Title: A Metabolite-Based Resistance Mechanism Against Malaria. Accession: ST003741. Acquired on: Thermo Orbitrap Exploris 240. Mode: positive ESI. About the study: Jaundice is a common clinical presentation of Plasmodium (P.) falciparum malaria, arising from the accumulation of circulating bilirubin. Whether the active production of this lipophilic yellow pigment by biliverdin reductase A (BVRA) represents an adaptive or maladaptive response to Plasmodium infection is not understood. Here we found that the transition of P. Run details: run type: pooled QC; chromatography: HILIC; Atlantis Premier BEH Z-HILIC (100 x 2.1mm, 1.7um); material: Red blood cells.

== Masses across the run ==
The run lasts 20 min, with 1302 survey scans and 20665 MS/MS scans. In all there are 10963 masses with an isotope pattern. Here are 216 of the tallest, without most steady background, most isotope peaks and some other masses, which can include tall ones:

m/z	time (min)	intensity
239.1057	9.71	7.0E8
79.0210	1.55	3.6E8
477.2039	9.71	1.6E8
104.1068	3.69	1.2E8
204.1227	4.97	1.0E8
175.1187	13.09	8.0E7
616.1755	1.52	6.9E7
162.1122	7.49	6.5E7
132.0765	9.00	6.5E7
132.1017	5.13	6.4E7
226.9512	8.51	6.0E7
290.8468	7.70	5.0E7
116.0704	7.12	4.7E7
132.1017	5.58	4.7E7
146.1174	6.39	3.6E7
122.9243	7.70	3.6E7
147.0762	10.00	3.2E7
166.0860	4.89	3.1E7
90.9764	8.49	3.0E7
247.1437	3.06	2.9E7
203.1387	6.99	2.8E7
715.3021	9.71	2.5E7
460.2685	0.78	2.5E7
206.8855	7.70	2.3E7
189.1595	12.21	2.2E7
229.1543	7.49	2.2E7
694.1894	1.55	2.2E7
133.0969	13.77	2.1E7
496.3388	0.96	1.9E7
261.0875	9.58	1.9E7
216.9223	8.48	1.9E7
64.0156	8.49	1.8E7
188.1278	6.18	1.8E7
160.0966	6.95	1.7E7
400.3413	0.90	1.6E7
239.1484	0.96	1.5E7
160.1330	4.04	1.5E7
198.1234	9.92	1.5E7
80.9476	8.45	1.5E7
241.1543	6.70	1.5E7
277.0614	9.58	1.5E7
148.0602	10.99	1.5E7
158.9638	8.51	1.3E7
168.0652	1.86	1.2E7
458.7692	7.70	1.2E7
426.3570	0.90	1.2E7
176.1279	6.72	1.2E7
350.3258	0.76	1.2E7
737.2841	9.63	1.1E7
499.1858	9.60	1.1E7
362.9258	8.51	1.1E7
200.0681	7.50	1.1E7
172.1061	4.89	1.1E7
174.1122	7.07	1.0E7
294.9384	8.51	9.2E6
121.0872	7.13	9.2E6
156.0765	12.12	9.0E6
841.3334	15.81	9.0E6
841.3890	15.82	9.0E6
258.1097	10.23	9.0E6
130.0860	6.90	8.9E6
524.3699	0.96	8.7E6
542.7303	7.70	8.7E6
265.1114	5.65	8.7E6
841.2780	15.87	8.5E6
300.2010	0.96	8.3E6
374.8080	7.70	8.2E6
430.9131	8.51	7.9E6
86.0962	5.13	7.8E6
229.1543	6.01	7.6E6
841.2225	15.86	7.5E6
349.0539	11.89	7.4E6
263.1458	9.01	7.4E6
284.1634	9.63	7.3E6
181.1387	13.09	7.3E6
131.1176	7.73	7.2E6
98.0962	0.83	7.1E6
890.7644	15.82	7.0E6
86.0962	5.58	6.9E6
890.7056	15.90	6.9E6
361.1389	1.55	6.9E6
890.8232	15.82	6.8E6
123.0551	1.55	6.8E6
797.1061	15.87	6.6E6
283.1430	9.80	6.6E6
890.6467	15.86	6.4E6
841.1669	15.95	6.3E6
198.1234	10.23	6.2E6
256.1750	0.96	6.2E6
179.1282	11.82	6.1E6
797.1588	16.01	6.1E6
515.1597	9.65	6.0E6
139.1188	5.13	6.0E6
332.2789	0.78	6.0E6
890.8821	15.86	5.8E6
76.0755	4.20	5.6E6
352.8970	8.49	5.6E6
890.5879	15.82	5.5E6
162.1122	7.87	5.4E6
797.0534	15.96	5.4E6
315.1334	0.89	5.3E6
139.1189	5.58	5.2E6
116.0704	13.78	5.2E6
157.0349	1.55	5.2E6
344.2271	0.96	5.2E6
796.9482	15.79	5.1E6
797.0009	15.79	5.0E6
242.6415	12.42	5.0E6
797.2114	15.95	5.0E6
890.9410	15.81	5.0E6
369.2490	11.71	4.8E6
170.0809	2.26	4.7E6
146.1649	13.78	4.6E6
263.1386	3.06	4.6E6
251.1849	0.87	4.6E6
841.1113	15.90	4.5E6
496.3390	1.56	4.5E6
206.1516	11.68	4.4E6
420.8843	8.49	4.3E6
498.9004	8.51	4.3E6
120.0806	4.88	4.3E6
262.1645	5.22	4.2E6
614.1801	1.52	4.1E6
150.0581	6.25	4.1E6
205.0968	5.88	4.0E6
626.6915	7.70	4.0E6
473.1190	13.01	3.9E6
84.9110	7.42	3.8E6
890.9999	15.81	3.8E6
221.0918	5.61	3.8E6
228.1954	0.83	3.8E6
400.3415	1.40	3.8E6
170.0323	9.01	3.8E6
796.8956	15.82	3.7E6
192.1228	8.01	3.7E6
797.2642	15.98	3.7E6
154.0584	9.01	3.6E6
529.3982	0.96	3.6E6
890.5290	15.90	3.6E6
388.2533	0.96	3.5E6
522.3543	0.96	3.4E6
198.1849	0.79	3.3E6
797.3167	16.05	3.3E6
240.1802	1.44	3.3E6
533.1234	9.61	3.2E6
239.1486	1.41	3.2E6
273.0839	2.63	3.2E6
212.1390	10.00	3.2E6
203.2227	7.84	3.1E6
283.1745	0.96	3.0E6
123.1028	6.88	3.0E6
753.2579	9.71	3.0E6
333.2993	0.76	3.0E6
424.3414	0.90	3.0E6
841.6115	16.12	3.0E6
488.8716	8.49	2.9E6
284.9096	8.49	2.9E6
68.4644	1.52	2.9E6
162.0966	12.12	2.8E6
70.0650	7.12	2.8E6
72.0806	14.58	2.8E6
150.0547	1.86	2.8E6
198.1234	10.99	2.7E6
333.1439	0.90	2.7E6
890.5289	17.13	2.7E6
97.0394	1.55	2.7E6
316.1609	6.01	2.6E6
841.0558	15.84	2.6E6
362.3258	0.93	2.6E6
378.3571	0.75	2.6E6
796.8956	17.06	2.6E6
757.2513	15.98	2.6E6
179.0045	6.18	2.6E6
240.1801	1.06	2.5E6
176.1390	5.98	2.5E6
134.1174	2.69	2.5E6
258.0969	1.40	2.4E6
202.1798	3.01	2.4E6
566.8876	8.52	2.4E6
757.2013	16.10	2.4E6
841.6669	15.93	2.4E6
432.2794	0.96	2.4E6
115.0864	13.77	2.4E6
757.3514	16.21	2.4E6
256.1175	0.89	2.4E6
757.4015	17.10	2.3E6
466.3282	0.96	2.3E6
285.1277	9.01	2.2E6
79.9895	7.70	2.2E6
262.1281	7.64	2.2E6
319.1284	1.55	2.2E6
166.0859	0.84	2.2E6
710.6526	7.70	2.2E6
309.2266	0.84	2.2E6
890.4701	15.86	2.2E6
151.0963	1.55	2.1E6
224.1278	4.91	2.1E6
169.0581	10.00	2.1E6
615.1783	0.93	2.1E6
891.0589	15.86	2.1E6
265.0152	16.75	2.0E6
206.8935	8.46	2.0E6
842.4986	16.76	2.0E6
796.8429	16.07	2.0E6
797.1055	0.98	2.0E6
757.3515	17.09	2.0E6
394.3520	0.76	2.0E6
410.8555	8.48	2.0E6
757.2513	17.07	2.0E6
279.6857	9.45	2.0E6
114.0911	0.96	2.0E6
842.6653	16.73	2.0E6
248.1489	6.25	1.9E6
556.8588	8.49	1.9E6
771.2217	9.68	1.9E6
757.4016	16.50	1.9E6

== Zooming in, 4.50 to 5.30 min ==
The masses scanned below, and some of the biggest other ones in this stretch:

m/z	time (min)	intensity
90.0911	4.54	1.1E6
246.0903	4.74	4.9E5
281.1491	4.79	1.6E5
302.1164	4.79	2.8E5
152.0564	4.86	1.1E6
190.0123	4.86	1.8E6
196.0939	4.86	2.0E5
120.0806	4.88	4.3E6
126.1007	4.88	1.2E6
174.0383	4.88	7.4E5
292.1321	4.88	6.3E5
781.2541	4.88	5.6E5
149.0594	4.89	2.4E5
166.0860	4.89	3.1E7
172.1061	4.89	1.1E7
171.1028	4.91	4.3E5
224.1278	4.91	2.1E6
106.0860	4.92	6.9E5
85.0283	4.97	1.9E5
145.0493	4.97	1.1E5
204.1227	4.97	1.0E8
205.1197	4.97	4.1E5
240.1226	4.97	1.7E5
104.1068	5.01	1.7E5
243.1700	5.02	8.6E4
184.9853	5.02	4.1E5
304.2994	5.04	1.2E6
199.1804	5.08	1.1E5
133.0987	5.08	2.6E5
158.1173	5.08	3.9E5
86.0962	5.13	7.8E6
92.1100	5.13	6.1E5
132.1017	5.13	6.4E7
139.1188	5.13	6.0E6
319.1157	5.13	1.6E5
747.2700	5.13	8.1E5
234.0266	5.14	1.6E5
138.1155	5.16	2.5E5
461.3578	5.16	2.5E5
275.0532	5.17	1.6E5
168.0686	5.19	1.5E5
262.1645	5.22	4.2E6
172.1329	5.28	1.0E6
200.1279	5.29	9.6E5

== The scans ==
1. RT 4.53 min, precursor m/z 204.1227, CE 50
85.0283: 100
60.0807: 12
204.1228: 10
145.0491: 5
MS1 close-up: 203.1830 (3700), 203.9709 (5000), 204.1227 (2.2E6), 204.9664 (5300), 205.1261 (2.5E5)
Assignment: Assigned product ions: 145.0491 C6H9O4+, 85.0283 C4H5O2+, 60.0807 C3H10N+. Putatively Acetylcarnitine (C9H17NO4, [M+H]+): O=C(C)OC(CC(=O)[O-])C[N+](C)(C)C In shorthand, CAR 2:0. Regioisomers cannot be ruled out by MS2.

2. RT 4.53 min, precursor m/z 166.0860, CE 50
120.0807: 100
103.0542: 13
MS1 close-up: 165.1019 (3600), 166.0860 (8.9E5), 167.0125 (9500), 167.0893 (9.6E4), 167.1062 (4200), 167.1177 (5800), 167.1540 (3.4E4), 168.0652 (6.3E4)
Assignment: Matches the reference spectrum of Phenylalanine. Formula C9H11NO2, ion [M+H]+, structure NC(Cc1ccccc1)C(=O)O. A positional isomer or stereoisomer could give the same spectrum.

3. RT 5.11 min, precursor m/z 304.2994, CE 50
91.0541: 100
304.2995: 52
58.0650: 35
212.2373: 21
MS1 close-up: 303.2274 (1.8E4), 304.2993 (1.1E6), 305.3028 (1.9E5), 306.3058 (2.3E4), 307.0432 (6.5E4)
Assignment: Assigned product ions: 91.0541 C7H7+, 58.0650 C3H8N+. The ion is C21H38N+. Class: Benzene and substituted derivatives.

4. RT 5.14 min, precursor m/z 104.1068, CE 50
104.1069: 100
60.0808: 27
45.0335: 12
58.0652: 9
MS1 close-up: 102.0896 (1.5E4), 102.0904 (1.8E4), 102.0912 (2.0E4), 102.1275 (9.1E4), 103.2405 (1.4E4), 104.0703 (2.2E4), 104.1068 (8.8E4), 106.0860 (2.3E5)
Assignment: Choline, C[N+](C)(C)CCO; C5H14NO, [M]+. No standard was run. Class: Organonitrogen compounds.
Candidates for C5H14NO [M]+, with the chance of each:
- Choline, C[N+](C)(C)CCO, p=95%
- none of these, p=5%

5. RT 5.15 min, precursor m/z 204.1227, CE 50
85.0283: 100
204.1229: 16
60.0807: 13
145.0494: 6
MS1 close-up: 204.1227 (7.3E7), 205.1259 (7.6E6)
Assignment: The ion is C9H18NO4+.

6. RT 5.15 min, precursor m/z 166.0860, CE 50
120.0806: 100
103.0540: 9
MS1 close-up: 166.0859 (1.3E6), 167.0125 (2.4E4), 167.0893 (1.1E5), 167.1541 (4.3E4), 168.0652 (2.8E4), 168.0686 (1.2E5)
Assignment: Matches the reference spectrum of Phenylalanine. Formula C9H11NO2, ion [M+H]+, structure NC(Cc1ccccc1)C(=O)O. No standard was run, so an isomer is possible.

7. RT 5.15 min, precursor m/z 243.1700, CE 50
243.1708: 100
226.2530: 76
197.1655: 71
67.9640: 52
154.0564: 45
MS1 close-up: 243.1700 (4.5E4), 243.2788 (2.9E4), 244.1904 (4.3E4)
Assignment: Losses from the precursor: CH2O2 to 197.1655. Best ion formula, uncertain: C12H23N2O3+. A better scan would help confirm this. Some main peaks are unassigned, so the spectrum may be mixed.

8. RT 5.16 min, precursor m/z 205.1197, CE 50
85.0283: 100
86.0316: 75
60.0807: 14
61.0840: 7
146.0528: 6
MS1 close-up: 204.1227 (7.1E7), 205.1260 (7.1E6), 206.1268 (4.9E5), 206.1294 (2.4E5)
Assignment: Fragments with one fitting formula: 85.0283 C4H5O2+, 60.0807 C3H10N+. Possible markers: 85.0283 (the acylcarnitine marker). Formula: undetermined. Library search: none. The spectrum may be mixed.

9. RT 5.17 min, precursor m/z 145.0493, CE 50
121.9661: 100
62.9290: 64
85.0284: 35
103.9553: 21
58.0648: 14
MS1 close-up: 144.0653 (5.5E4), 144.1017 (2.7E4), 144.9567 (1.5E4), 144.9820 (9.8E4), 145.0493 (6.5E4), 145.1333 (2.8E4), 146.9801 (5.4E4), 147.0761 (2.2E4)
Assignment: Losses from the precursor: C2H4O2 to 85.0284. Best ion formula, uncertain: C6H9O4+. Some main peaks are unassigned, so the spectrum may be mixed. The spectrum may be mixed.

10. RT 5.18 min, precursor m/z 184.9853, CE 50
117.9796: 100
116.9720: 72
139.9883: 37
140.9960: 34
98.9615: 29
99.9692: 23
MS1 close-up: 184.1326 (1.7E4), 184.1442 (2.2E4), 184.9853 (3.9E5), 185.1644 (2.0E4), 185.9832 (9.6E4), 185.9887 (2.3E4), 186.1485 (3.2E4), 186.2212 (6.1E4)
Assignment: Likely inorganic or metal-containing ion.

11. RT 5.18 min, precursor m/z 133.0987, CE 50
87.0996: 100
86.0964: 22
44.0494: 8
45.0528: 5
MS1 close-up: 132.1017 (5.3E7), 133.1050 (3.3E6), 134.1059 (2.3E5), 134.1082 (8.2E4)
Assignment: Fragments with one fitting formula: 86.0964 C5H12N+, 44.0494 C2H6N+. Possible markers: 86.0964 (leucine or isoleucine immonium). Formula: undetermined. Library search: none. The spectrum may be mixed.

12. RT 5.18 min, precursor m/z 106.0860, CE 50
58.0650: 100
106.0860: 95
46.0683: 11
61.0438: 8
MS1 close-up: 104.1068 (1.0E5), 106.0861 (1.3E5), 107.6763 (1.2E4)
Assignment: Ion C4H12NO2+, likely [M+H]+ of C4H11NO2; structure open.

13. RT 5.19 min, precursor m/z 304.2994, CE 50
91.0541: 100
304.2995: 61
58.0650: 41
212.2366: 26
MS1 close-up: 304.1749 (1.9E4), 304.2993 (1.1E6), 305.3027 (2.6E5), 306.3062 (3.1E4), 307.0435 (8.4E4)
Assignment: Fragments: 212.2366 C14H30N+, 91.0541 C7H7+, 58.0650 C3H8N+. The ion is C21H38N+. Class: Benzene and substituted derivatives.

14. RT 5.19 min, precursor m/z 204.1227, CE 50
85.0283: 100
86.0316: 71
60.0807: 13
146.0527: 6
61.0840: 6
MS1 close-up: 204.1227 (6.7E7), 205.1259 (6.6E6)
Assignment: The ion is C9H18NO4+.

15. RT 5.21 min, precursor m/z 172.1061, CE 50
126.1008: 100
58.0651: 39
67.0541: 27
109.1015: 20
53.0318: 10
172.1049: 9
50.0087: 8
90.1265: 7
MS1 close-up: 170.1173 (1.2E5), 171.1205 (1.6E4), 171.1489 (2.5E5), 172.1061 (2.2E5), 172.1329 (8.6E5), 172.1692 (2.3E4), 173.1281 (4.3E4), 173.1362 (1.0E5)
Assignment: Losses from the precursor: CH2O2 to 126.1008. Fragments with one fitting formula: 67.0541 C5H7+, 58.0651 C3H8N+. Formula: undetermined. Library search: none. The spectrum may be mixed.

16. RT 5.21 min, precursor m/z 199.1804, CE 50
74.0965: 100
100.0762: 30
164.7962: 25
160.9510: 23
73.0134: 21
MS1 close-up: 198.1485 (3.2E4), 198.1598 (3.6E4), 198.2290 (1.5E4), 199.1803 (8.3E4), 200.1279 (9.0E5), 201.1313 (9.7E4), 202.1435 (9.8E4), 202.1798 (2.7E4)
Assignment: Ion C11H23N2O+, likely [M+H]+ of C11H22N2O; structure open. Class: Organic carbonic acids and derivatives.
Candidates for C11H22N2O [M+H]+, with the chance of each:
- 3-cyclohexyl-1,1-diethylurea, CCN(CC)C(=O)NC1CCCCC1, p=28%
- none of these, p=72%

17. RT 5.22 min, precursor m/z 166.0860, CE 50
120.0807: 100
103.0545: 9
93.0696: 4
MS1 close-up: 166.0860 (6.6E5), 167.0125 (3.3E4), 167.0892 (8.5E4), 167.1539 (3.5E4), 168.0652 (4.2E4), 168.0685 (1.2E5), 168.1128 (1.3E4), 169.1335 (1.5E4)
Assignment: Phenylalanine, NC(Cc1ccccc1)C(=O)O; C9H11NO2, [M+H]+. No standard was run.
Candidates for C9H11NO2 [M+H]+, with the chance of each:
- Phenylalanine, NC(Cc1ccccc1)C(=O)O, p=94%
- none of these, p=6%

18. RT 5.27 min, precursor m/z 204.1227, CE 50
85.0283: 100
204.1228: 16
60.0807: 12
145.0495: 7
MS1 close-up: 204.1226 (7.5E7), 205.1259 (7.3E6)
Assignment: Level 2: Acetylcarnitine | C9H17NO4 | [M+H]+ | CC(=O)OC(CC(=O)[O-])C[N+](C)(C)C In shorthand, CAR 2:0.

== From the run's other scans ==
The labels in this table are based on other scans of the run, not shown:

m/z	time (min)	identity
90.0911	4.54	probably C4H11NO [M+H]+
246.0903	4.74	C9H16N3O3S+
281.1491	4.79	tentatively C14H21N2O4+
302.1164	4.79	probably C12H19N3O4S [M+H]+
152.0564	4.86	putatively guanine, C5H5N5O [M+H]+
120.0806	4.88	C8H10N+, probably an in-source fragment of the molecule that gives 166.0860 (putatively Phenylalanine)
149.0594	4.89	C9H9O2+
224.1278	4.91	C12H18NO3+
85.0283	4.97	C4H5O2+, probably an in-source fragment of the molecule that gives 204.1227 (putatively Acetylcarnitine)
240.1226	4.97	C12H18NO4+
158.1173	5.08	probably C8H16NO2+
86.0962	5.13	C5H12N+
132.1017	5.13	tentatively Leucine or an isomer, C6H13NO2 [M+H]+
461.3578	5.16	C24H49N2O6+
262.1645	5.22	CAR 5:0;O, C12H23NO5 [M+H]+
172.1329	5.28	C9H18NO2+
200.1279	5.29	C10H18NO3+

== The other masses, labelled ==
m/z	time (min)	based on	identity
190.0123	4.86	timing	probably [M+K]+ of the molecule that gives 152.0564 (putatively guanine)
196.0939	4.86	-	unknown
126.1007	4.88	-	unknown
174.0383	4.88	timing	probably [M+Na]+ of the molecule that gives 152.0564 (putatively guanine)
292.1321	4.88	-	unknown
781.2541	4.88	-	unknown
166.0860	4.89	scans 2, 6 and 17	putatively Phenylalanine, C9H11NO2 [M+H]+
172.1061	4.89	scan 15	unknown
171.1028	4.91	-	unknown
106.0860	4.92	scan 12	probably C4H11NO2 [M+H]+
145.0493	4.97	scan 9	tentatively C6H9O4+ (the spectrum may be mixed)
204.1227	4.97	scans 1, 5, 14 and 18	putatively Acetylcarnitine, C9H17NO4 [M+H]+
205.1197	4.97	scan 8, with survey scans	probably an isotope peak of 204.1227
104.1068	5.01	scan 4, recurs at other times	Choline, C5H14NO [M]+ (perhaps background, or a peak's tail)
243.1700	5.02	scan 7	tentatively C12H23N2O3+ (the spectrum may be mixed)
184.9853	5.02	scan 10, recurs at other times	probably an inorganic or metal-containing ion (perhaps background, or a peak's tail)
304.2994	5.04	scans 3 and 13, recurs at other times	C21H38N+ (perhaps background, or a peak's tail)
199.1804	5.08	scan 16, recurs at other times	probably C11H22N2O [M+H]+ (perhaps background, or a peak's tail)
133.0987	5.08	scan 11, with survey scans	probably an isotope peak of 132.1017
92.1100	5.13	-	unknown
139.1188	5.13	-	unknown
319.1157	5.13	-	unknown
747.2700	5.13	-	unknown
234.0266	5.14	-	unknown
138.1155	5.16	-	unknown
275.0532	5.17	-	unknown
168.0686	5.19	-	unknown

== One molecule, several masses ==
- At 4.86 min, 3 masses probably come from one molecule, putatively guanine (C5H5N5O): 152.0564 [M+H]+, 174.0383 [M+Na]+ and 190.0123 [M+K]+.
- At 4.89 min, 2 masses probably come from one molecule, putatively Phenylalanine (C9H11NO2): 166.0860 [M+H]+ and 120.0806 fragment.
- At 4.97 min, 2 masses probably come from one molecule, putatively Acetylcarnitine (C9H17NO4): 204.1227 [M+H]+ and 85.0283 fragment.